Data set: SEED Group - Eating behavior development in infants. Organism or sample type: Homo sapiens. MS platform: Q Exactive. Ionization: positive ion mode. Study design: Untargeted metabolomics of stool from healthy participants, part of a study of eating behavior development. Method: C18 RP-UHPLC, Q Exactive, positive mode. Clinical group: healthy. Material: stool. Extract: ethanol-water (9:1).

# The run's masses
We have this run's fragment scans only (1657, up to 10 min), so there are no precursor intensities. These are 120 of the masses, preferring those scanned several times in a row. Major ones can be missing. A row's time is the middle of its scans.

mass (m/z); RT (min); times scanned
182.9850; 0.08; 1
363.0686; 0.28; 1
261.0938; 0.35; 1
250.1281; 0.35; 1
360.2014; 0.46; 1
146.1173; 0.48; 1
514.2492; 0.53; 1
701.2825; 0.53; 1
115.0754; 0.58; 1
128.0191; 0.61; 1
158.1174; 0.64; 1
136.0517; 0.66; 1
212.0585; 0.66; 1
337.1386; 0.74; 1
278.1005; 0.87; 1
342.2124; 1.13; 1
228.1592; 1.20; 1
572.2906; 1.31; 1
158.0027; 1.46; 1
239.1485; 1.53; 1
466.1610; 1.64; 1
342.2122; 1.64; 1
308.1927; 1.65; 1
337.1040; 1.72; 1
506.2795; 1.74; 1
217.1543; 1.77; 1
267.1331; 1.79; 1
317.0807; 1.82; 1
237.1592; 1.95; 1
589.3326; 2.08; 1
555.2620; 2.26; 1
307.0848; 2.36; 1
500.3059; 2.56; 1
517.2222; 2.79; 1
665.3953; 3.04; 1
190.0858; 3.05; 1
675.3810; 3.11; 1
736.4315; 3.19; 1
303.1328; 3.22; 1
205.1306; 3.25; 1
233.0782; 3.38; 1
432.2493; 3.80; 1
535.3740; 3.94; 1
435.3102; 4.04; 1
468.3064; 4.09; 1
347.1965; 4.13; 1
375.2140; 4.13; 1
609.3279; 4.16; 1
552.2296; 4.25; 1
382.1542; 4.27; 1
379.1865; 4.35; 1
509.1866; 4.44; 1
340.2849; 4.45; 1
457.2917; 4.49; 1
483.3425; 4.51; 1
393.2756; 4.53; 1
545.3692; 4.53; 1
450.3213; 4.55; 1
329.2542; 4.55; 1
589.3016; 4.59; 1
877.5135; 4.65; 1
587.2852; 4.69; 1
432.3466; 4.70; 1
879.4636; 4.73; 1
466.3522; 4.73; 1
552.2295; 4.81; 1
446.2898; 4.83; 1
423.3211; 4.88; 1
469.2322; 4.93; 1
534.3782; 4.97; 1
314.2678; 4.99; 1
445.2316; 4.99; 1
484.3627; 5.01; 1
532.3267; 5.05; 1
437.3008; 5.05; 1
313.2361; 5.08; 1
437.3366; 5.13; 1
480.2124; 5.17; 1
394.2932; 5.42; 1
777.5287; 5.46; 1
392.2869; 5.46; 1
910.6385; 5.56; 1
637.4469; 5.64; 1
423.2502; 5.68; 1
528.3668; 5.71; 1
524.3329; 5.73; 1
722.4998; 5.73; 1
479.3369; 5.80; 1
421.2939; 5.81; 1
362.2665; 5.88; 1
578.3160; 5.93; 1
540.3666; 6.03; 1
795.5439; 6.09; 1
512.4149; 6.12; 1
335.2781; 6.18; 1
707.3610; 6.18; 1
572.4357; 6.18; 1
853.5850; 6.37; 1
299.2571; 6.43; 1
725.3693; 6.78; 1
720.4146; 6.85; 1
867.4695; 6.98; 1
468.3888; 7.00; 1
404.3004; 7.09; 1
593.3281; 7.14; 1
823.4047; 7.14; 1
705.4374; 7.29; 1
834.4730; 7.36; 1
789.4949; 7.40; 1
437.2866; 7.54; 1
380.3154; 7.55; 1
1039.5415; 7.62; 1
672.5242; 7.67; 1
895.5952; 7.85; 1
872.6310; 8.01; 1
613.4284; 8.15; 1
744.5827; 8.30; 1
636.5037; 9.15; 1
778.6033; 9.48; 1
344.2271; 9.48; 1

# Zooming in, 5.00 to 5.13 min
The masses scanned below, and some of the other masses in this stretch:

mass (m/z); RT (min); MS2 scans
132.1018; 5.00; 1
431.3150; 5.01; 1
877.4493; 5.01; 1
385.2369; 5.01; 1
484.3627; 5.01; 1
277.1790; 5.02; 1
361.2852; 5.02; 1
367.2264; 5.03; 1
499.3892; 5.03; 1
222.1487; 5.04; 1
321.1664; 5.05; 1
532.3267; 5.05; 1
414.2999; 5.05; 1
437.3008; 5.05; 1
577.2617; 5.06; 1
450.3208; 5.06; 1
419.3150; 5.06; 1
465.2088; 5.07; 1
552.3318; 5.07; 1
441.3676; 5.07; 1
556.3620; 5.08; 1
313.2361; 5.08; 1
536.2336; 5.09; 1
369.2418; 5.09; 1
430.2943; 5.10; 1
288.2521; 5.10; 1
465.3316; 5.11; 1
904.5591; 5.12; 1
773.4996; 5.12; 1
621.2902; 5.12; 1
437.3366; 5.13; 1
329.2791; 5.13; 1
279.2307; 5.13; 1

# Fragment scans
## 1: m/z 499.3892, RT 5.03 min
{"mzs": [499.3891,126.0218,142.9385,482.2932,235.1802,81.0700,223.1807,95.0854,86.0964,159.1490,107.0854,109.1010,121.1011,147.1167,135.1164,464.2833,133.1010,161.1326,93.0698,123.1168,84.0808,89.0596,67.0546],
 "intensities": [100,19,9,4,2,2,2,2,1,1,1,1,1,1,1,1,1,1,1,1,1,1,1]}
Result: Fragments with one fitting formula: 159.1490 C8H19N2O+, 147.1167 C11H15+, 135.1164 C10H15+, 109.1010 C8H13+, 107.0854 C8H11+, 95.0854 C7H11+, 86.0964 C5H12N+, 81.0700 C6H9+. No formula scored well. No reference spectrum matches.

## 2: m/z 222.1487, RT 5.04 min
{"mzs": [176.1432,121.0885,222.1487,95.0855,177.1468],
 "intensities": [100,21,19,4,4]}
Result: The ion is C13H20NO2+. Likely class: Carboxylic acids and derivatives.
Peaks: 222.1487 C13H20NO2+ (precursor) | 176.1432 C12H18N+ | 95.0855 C7H11+

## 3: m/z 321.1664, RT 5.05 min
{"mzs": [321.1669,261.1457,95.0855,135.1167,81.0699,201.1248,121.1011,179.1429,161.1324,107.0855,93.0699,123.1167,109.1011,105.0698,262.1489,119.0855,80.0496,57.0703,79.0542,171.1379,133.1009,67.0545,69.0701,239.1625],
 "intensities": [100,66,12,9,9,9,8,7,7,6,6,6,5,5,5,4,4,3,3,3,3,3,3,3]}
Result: Ion C16H26NaO5+, likely [M+Na]+ of C16H26O5; structure open.
Peaks: 321.1669 C16H26NaO5+ (precursor) | 261.1457 C14H22NaO3+ | 239.1625 C12H24NaO3+ | 201.1248 C12H18NaO+ | 179.1429 C12H19O+ | 171.1379 C10H19O2+ | 161.1324 C12H17+ | 135.1167 C10H15+ | 133.1009 C10H13+ | 123.1167 C9H15+ | 119.0855 C9H11+ | 109.1011 C8H13+ | 107.0855 C8H11+ | 105.0698 C8H9+ | 95.0855 C7H11+ | 93.0699 C7H9+ | 81.0699 C6H9+ | 79.0542 C6H7+ | 69.0701 C5H9+ | 67.0545 C5H7+ | 57.0703 C4H9+

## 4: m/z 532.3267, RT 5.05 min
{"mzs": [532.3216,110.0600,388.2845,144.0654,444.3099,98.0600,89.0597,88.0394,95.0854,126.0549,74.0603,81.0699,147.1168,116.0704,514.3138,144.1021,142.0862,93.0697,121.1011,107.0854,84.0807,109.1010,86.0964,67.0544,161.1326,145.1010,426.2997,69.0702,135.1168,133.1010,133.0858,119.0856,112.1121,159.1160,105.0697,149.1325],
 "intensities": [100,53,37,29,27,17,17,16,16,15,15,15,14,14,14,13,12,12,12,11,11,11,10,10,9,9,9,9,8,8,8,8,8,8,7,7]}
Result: Candidate ion formulas, none certain: C30H46NO7+ 0.89. The first would be C30H45NO7 as [M+H]+. Under C30H46NO7+: assigned ions: 514.3138 C30H44NO6+, 444.3099 C27H42NO4+, 426.2997 C27H40NO3+, 388.2845 C24H38NO3+, 161.1326 C12H17+, 159.1160 C12H15+, 149.1325 C11H17+, 147.1168 C11H15+, 145.1010 C11H13+, 144.1021 C7H14NO2+, 144.0654 C6H10NO3+, 142.0862 C7H12NO2+, 135.1168 C10H15+, 133.1010 C10H13+, 126.0549 C6H8NO2+, 119.0856 C9H11+, 116.0704 C5H10NO2+, 112.1121 C7H14N+, 110.0600 C6H8NO+, 109.1010 C8H13+, 107.0854 C8H11+, 105.0697 C8H9+, 98.0600 C5H8NO+, 95.0854 C7H11+, 93.0697 C7H9+, 88.0394 C3H6NO2+, 86.0964 C5H12N+, 84.0807 C5H10N+, 81.0699 C6H9+, 74.0603 C3H8NO+, 69.0702 C5H9+, 67.0544 C5H7+. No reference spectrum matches.

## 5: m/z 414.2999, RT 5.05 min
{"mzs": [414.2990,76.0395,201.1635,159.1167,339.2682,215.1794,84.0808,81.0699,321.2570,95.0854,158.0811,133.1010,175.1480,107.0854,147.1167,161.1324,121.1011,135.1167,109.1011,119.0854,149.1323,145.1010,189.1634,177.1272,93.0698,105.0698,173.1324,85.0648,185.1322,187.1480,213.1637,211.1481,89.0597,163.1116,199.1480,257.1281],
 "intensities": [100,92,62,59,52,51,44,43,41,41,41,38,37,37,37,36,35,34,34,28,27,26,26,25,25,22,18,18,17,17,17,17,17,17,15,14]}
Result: The ion is C26H40NO3+. Likely class: Steroids and steroid derivatives.
Peaks: 414.2990 C26H40NO3+ (precursor) | 339.2682 C24H35O+ | 321.2570 C24H33+ | 215.1794 C16H23+ | 213.1637 C16H21+ | 211.1481 C16H19+ | 201.1635 C15H21+ | 199.1480 C15H19+ | 189.1634 C14H21+ | 187.1480 C14H19+ | 185.1322 C14H17+ | 177.1272 C12H17O+ | 175.1480 C13H19+ | 173.1324 C13H17+ | 163.1116 C11H15O+ | 161.1324 C12H17+ | 159.1167 C12H15+ | 158.0811 C7H12NO3+ | 149.1323 C11H17+ | 147.1167 C11H15+ | 145.1010 C11H13+ | 135.1167 C10H15+ | 133.1010 C10H13+ | 119.0854 C9H11+ | 109.1011 C8H13+ | 107.0854 C8H11+ | 105.0698 C8H9+ | 95.0854 C7H11+ | 93.0698 C7H9+ | 85.0648 C5H9O+ | 84.0808 C5H10N+ | 81.0699 C6H9+ | 76.0395 C2H6NO2+

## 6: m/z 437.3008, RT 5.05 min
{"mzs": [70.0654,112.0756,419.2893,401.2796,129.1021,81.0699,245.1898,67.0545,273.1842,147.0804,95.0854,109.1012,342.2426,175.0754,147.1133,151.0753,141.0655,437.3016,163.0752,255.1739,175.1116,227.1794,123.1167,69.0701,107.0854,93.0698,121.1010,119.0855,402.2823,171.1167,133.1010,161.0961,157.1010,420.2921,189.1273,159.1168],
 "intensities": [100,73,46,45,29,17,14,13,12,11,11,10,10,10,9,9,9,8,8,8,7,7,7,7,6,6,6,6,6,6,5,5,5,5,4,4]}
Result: Best ion formula, uncertain: C24H41N2O5+.
Peaks: 437.3016 C24H41N2O5+ (precursor) | 419.2893 C24H39N2O4+ | 401.2796 C24H37N2O3+ | 342.2426 C22H32NO2+ | 273.1842 C18H25O2+ | 245.1898 C17H25O+ | 227.1794 C17H23+ | 189.1273 C13H17O+ | 175.1116 C12H15O+ | 175.0754 C11H11O2+ | 171.1167 C13H15+ | 163.0752 C10H11O2+ | 161.0961 C11H13O+ | 159.1168 C12H15+ | 157.1010 C12H13+ | 151.0753 C9H11O2+ | 147.1133 C6H15N2O2+ | 147.0804 C10H11O+ | 141.0655 C6H9N2O2+ | 133.1010 C10H13+ | 129.1021 C6H13N2O+ | 123.1167 C9H15+ | 119.0855 C9H11+ | 112.0756 C6H10NO+ | 109.1012 C8H13+ | 107.0854 C8H11+ | 95.0854 C7H11+ | 93.0698 C7H9+ | 81.0699 C6H9+ | 70.0654 C4H8N+ | 69.0701 C5H9+ | 67.0545 C5H7+

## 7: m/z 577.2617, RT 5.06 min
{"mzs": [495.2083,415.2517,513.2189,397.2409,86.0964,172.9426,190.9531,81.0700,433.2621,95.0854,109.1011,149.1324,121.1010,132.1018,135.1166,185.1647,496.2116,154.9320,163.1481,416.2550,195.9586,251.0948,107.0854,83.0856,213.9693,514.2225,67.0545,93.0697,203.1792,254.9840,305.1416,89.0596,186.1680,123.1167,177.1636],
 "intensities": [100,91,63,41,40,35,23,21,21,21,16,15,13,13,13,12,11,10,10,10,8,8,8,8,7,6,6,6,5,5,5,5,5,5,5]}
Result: Fragments with one fitting formula: 163.1481 C12H19+, 149.1324 C11H17+, 135.1166 C10H15+, 132.1018 C6H14NO2+, 109.1011 C8H13+, 107.0854 C8H11+, 95.0854 C7H11+, 93.0697 C7H9+, 86.0964 C5H12N+, 83.0856 C6H11+, 81.0700 C6H9+, 67.0545 C5H7+. Possible markers: 86.0964 (leucine or isoleucine immonium). No formula scored well. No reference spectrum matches.

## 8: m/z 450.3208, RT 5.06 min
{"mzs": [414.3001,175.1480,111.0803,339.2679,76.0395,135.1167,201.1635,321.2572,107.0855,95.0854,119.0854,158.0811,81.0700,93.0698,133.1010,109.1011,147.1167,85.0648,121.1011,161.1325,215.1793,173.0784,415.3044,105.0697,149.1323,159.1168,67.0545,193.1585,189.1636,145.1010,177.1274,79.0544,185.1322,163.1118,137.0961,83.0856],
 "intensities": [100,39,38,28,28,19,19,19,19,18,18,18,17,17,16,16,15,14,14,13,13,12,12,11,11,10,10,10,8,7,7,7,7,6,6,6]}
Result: C26H43NO5, seen as [M+H]+. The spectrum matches Glycoursodeoxycholic acid, CC(CCC(=O)NCC(=O)O)C1CCC2C3C(O)CC4CC(O)CCC4(C)C3CCC12C (MSI level 2). Could also be glycodeoxycholic acid (CC(CCC(=O)NCC(=O)O)C1CCC2C3CCC4CC(O)CCC4(C)C3CC(O)C12C). Class: Lipids and lipid-like molecules / Steroids and steroid derivatives.
Peaks: 414.3001 C26H40NO3+ | 339.2679 C24H35O+ | 321.2572 C24H33+ | 215.1793 C16H23+ | 201.1635 C15H21+ | 189.1636 C14H21+ | 185.1322 C14H17+ | 177.1274 C12H17O+ | 175.1480 C13H19+ | 163.1118 C11H15O+ | 161.1325 C12H17+ | 159.1168 C12H15+ | 158.0811 C7H12NO3+ | 149.1323 C11H17+ | 147.1167 C11H15+ | 145.1010 C11H13+ | 135.1167 C10H15+ | 133.1010 C10H13+ | 119.0854 C9H11+ | 109.1011 C8H13+ | 107.0855 C8H11+ | 105.0697 C8H9+ | 95.0854 C7H11+ | 93.0698 C7H9+ | 85.0648 C5H9O+ | 83.0856 C6H11+ | 81.0700 C6H9+ | 79.0544 C6H7+ | 76.0395 C2H6NO2+ | 67.0545 C5H7+

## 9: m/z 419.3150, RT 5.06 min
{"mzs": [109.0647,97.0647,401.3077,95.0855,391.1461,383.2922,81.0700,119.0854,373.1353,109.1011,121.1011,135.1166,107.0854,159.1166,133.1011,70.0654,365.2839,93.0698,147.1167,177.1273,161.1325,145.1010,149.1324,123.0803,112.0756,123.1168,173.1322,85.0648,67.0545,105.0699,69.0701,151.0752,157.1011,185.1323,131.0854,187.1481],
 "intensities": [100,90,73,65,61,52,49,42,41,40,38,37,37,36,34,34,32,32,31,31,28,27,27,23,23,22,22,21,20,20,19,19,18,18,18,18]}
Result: Neutral losses: 3 H2O to 365.2839. Fragments with one fitting formula: 173.1322 C13H17+, 161.1325 C12H17+, 159.1166 C12H15+, 157.1011 C12H13+, 149.1324 C11H17+, 147.1167 C11H15+, 145.1010 C11H13+, 135.1166 C10H15+, 133.1011 C10H13+, 131.0854 C10H11+, 123.1168 C9H15+, 119.0854 C9H11+, 112.0756 C6H10NO+, 109.1011 C8H13+, 109.0647 C7H9O+, 107.0854 C8H11+, 105.0699 C8H9+, 97.0647 C6H9O+, 95.0855 C7H11+, 93.0698 C7H9+, 85.0648 C5H9O+, 81.0700 C6H9+, 70.0654 C4H8N+, 69.0701 C5H9+, 67.0545 C5H7+. Possible markers: 70.0654 (proline immonium). No formula scored well. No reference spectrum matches.

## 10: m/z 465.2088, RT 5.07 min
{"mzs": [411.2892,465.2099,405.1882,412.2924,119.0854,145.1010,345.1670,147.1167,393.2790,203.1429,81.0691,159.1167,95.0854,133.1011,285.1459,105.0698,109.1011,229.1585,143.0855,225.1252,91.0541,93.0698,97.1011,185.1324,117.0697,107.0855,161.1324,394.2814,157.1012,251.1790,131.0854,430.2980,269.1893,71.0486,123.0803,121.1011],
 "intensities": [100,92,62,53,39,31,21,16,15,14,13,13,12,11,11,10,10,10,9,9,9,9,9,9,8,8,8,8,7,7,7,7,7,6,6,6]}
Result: Ion C22H34NaO9+, likely [M+Na]+ of C22H34O9; structure open.
Peaks: 465.2099 C22H34NaO9+ (precursor) | 405.1882 C20H30NaO7+ | 345.1670 C18H26NaO5+ | 285.1459 C16H22NaO3+ | 269.1893 C19H25O+ | 251.1790 C19H23+ | 229.1585 C16H21O+ | 225.1252 C14H18NaO+ | 203.1429 C14H19O+ | 185.1324 C14H17+ | 161.1324 C12H17+ | 159.1167 C12H15+ | 157.1012 C12H13+ | 147.1167 C11H15+ | 145.1010 C11H13+ | 143.0855 C11H11+ | 133.1011 C10H13+ | 131.0854 C10H11+ | 123.0803 C8H11O+ | 119.0854 C9H11+ | 117.0697 C9H9+ | 109.1011 C8H13+ | 107.0855 C8H11+ | 105.0698 C8H9+ | 97.1011 C7H13+ | 95.0854 C7H11+ | 93.0698 C7H9+ | 91.0541 C7H7+ | 81.0691 C6H9+ | 71.0486 C4H7O+

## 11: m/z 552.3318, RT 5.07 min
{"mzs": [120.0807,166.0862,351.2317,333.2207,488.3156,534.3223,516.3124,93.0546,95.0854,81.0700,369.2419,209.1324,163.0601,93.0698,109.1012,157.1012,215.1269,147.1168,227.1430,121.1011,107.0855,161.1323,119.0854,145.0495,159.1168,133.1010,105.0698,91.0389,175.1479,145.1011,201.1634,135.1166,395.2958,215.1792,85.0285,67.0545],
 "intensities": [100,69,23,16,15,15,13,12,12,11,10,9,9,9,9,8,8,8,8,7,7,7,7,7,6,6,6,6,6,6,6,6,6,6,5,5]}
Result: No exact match. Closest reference: Phe-gMCA, CC(CCC(=O)NC(Cc1ccccc1)C(=O)O)C1CCC2C3C(O)C(O)C4CC(O)CCC4(C)C3CCC12C ([M+H-H2O]+ 538.3527), shifted by +13.9793 (+O -H2). That gives C33H46NO6+. The link is tentative.
Peaks: 534.3223 C33H44NO5+ | 516.3124 C33H42NO4+ | 488.3156 C32H42NO3+ | 369.2419 C24H33O3+ | 351.2317 C24H31O2+ | 333.2207 C24H29O+ | 227.1430 C16H19O+ | 215.1792 C16H23+ | 209.1324 C16H17+ | 175.1479 C13H19+ | 166.0862 C9H12NO2+ | 161.1323 C12H17+ | 159.1168 C12H15+ | 157.1012 C12H13+ | 147.1168 C11H15+ | 145.1011 C11H13+ | 133.1010 C10H13+ | 120.0807 C8H10N+ | 109.1012 C8H13+ | 107.0855 C8H11+ | 105.0698 C8H9+ | 95.0854 C7H11+ | 93.0698 C7H9+

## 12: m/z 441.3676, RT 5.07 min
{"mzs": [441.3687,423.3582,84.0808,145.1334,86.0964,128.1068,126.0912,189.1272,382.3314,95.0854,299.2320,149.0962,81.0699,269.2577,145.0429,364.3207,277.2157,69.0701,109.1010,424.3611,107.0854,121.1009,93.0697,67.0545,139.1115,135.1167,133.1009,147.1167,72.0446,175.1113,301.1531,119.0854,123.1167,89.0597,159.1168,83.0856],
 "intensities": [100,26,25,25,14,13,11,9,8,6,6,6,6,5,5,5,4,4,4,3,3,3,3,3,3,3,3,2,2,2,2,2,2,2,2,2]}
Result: Best ion formula, uncertain: C25H49N2O4+.
Peaks: 441.3687 C25H49N2O4+ (precursor) | 423.3582 C25H47N2O3+ | 382.3314 C23H44NO3+ | 364.3207 C23H42NO2+ | 299.2320 C16H31N2O3+ | 269.2577 C16H33N2O+ | 189.1272 C13H17O+ | 175.1113 C12H15O+ | 159.1168 C12H15+ | 149.0962 C10H13O+ | 147.1167 C11H15+ | 145.1334 C7H17N2O+ | 139.1115 C9H15O+ | 135.1167 C10H15+ | 133.1009 C10H13+ | 128.1068 C7H14NO+ | 126.0912 C7H12NO+ | 123.1167 C9H15+ | 119.0854 C9H11+ | 109.1010 C8H13+ | 107.0854 C8H11+ | 95.0854 C7H11+ | 93.0697 C7H9+ | 86.0964 C5H12N+ | 84.0808 C5H10N+ | 83.0856 C6H11+ | 81.0699 C6H9+ | 72.0446 C3H6NO+ | 69.0701 C5H9+ | 67.0545 C5H7+
Structure candidates for C25H48N2O4 [M+H]+, most likely first: 0.11 CC(=O)NCCCCCNC(=O)CCCCCCCCCCCCCCCCC(=O)O (in silico) | 0.89 not listed

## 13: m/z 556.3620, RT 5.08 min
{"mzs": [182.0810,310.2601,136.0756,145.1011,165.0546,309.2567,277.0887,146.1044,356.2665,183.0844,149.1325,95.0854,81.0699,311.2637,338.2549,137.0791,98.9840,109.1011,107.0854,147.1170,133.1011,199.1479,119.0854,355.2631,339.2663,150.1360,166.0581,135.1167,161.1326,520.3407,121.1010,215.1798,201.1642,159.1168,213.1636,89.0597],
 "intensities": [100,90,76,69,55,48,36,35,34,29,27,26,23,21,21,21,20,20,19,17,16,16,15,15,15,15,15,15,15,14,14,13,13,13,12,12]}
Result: Tentatively Tyr-CDCA, CC(CCC(=O)NC(Cc1ccc(O)cc1)C(=O)O)C1CCC2C3C(O)CC4CC(O)CCC4(C)C3CCC12C or a related isomer (C33H49NO6, [M+H]+). Likely class: Steroids and steroid derivatives.
Peaks: 520.3407 C33H46NO4+ | 355.2631 C24H35O2+ | 339.2663 C24H35O+ | 338.2549 C16H36NO6+ | 309.2567 C23H33+ | 215.1798 C16H23+ | 213.1636 C16H21+ | 201.1642 C15H21+ | 199.1479 C15H19+ | 182.0810 C9H12NO3+ | 165.0546 C9H9O3+ | 161.1326 C12H17+ | 159.1168 C12H15+ | 149.1325 C11H17+ | 147.1170 C11H15+ | 145.1011 C11H13+ | 136.0756 C8H10NO+ | 135.1167 C10H15+ | 133.1011 C10H13+ | 119.0854 C9H11+ | 109.1011 C8H13+ | 107.0854 C8H11+ | 95.0854 C7H11+ | 81.0699 C6H9+
Structure candidates for C33H49NO6 [M+H]+, most likely first: 0.13 Tyr-CDCA, CC(CCC(=O)NC(Cc1ccc(O)cc1)C(=O)O)C1CCC2C3C(O)CC4CC(O)CCC4(C)C3CCC12C | 0.06 Tyr-DCA, CC(CCC(=O)NC(Cc1ccc(O)cc1)C(=O)O)C1CCC2C3CCC4CC(O)CCC4(C)C3CC(O)C12C | 0.04 CC(CCC(=O)NC(Cc1cccc(O)c1)C(=O)O)C1CCC2C3C(O)CC4CC(O)CCC4(C)C3CCC12C (in silico) | 0.77 not listed

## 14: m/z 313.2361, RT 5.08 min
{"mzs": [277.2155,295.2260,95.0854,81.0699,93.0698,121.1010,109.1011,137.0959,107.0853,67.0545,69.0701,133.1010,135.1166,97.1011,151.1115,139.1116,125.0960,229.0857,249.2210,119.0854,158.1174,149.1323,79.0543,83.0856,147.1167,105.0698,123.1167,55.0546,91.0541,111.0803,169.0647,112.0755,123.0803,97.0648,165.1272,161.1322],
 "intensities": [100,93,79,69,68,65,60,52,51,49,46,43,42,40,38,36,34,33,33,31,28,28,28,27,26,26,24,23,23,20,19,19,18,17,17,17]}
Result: The ion is C18H33O4+.
Peaks: 295.2260 C18H31O3+ | 277.2155 C18H29O2+ | 249.2210 C17H29O+ | 165.1272 C11H17O+ | 161.1322 C12H17+ | 151.1115 C10H15O+ | 149.1323 C11H17+ | 147.1167 C11H15+ | 139.1116 C9H15O+ | 137.0959 C9H13O+ | 135.1166 C10H15+ | 133.1010 C10H13+ | 125.0960 C8H13O+ | 123.1167 C9H15+ | 123.0803 C8H11O+ | 119.0854 C9H11+ | 111.0803 C7H11O+ | 109.1011 C8H13+ | 107.0853 C8H11+ | 105.0698 C8H9+ | 97.1011 C7H13+ | 97.0648 C6H9O+ | 95.0854 C7H11+ | 93.0698 C7H9+ | 91.0541 C7H7+ | 83.0856 C6H11+ | 81.0699 C6H9+ | 79.0543 C6H7+ | 69.0701 C5H9+ | 67.0545 C5H7+ | 55.0546 C4H7+

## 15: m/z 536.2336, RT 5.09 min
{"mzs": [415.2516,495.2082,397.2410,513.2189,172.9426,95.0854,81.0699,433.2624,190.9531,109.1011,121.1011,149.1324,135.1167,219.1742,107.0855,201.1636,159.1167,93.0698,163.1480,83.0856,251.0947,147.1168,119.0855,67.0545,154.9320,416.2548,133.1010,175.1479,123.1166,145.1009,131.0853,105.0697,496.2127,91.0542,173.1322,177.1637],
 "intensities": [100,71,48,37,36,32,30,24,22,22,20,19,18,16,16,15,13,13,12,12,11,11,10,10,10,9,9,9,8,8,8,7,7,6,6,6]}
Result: Fragments with one fitting formula: 173.1322 C13H17+, 163.1480 C12H19+, 159.1167 C12H15+, 149.1324 C11H17+, 147.1168 C11H15+, 145.1009 C11H13+, 135.1167 C10H15+, 133.1010 C10H13+, 131.0853 C10H11+, 123.1166 C9H15+, 119.0855 C9H11+, 109.1011 C8H13+, 107.0855 C8H11+, 105.0697 C8H9+, 95.0854 C7H11+, 93.0698 C7H9+, 91.0542 C7H7+, 83.0856 C6H11+, 81.0699 C6H9+, 67.0545 C5H7+. No formula scored well. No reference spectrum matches.

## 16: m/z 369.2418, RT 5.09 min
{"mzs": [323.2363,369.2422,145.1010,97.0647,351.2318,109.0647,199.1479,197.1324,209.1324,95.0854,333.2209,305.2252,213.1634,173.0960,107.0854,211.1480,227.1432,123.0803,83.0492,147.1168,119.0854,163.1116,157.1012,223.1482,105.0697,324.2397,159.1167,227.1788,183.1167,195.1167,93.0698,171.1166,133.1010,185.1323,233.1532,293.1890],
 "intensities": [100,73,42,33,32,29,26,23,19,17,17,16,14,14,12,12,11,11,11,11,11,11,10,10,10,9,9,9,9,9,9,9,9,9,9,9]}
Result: The ion is C24H33O3+. Likely class: Steroids and steroid derivatives.
Peaks: 369.2422 C24H33O3+ (precursor) | 351.2318 C24H31O2+ | 333.2209 C24H29O+ | 323.2363 C23H31O+ | 305.2252 C23H29+ | 293.1890 C21H25O+ | 233.1532 C15H21O2+ | 227.1788 C17H23+ | 227.1432 C16H19O+ | 223.1482 C17H19+ | 213.1634 C16H21+ | 211.1480 C16H19+ | 209.1324 C16H17+ | 199.1479 C15H19+ | 197.1324 C15H17+ | 195.1167 C15H15+ | 185.1323 C14H17+ | 183.1167 C14H15+ | 173.0960 C12H13O+ | 171.1166 C13H15+ | 163.1116 C11H15O+ | 159.1167 C12H15+ | 157.1012 C12H13+ | 147.1168 C11H15+ | 145.1010 C11H13+ | 133.1010 C10H13+ | 123.0803 C8H11O+ | 119.0854 C9H11+ | 109.0647 C7H9O+ | 107.0854 C8H11+ | 105.0697 C8H9+ | 97.0647 C6H9O+ | 95.0854 C7H11+ | 93.0698 C7H9+ | 83.0492 C5H7O+

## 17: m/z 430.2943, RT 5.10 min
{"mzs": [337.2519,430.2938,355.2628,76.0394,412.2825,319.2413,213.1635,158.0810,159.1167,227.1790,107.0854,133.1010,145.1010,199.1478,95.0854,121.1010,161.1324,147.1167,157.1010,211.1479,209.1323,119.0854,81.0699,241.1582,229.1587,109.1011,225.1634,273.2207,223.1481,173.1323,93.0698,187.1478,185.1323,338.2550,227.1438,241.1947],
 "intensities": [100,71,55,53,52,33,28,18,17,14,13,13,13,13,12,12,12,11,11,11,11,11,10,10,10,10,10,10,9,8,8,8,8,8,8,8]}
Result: The ion is C26H40NO4+. Likely class: Steroids and steroid derivatives.
Peaks: 430.2938 C26H40NO4+ (precursor) | 412.2825 C26H38NO3+ | 355.2628 C24H35O2+ | 337.2519 C24H33O+ | 319.2413 C24H31+ | 273.2207 C19H29O+ | 241.1947 C18H25+ | 241.1582 C17H21O+ | 229.1587 C16H21O+ | 227.1790 C17H23+ | 227.1438 C16H19O+ | 225.1634 C17H21+ | 223.1481 C17H19+ | 213.1635 C16H21+ | 211.1479 C16H19+ | 209.1323 C16H17+ | 199.1478 C15H19+ | 187.1478 C14H19+ | 185.1323 C14H17+ | 173.1323 C13H17+ | 161.1324 C12H17+ | 159.1167 C12H15+ | 158.0810 C7H12NO3+ | 157.1010 C12H13+ | 147.1167 C11H15+ | 145.1010 C11H13+ | 133.1010 C10H13+ | 119.0854 C9H11+ | 109.1011 C8H13+ | 107.0854 C8H11+ | 95.0854 C7H11+ | 93.0698 C7H9+ | 81.0699 C6H9+ | 76.0394 C2H6NO2+

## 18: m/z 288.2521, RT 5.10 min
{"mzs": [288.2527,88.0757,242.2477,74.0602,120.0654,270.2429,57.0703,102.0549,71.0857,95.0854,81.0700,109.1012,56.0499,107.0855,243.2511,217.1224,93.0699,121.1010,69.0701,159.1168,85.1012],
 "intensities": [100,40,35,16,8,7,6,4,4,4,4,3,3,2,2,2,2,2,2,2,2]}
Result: Ion C16H34NO3+, likely [M+H]+ of C16H33NO3; structure open. Likely class: Carboxylic acids and derivatives.
Peaks: 288.2527 C16H34NO3+ (precursor) | 270.2429 C16H32NO2+ | 242.2477 C15H32NO+ | 120.0654 C4H10NO3+ | 109.1012 C8H13+ | 107.0855 C8H11+ | 102.0549 C4H8NO2+ | 95.0854 C7H11+ | 93.0699 C7H9+ | 88.0757 C4H10NO+ | 85.1012 C6H13+ | 81.0700 C6H9+ | 74.0602 C3H8NO+ | 71.0857 C5H11+ | 69.0701 C5H9+ | 57.0703 C4H9+ | 56.0499 C3H6N+
Structure candidates for C16H33NO3 [M+H]+, most likely first: 0.25 2-[dodecyl(2-hydroxyethyl)amino]acetic acid, CCCCCCCCCCCCN(CCO)CC(=O)O | 0.75 not listed

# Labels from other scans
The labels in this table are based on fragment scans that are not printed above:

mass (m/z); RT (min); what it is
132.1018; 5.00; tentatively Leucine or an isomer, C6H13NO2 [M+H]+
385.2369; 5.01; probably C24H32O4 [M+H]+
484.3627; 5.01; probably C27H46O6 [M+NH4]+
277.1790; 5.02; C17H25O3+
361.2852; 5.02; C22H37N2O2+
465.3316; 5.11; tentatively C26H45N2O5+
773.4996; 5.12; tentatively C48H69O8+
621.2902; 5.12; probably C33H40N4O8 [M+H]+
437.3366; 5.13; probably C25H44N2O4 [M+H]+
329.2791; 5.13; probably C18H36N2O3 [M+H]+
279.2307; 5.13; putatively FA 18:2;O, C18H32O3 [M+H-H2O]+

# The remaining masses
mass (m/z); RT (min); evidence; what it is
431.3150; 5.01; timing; probably [M+H-2H2O]+ of the molecule that gives 484.3627 (C27H46O6)
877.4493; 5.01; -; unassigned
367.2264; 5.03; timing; probably [M+H-H2O]+ of the molecule that gives 385.2369 (C24H32O4)
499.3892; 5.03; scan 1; unassigned
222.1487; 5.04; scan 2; C13H20NO2+
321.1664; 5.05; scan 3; probably C16H26O5 [M+Na]+
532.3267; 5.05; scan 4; unassigned
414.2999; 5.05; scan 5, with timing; probably [M+H-2H2O]+ of the molecule that gives 450.3208 (putatively Glycoursodeoxycholic acid or an isomer)
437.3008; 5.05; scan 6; tentatively C24H41N2O5+
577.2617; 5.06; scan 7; unassigned
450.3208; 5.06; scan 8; putatively Glycoursodeoxycholic acid or an isomer, C26H43NO5 [M+H]+
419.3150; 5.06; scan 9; unassigned
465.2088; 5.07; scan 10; probably C22H34O9 [M+Na]+
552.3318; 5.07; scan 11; C33H46NO6+
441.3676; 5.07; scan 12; tentatively C25H49N2O4+
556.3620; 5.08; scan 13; tentatively Tyr-CDCA or an isomer, C33H49NO6 [M+H]+
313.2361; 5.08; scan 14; C18H33O4+
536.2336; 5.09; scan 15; unassigned
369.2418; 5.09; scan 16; C24H33O3+
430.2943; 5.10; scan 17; C26H40NO4+
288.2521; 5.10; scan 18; probably C16H33NO3 [M+H]+
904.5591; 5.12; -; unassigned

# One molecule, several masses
- At 5.01 min, 2 masses probably come from one molecule, C24H32O4: 385.2369 [M+H]+ and 367.2264 [M+H-H2O]+.
- At 5.01 min, 2 masses probably come from one molecule, C27H46O6: 484.3627 [M+NH4]+ and 431.3150 [M+H-2H2O]+.
- At 5.06 min, 2 masses probably come from one molecule, putatively Glycoursodeoxycholic acid or an isomer (C26H43NO5): 450.3208 [M+H]+ and 414.2999 [M+H-2H2O]+.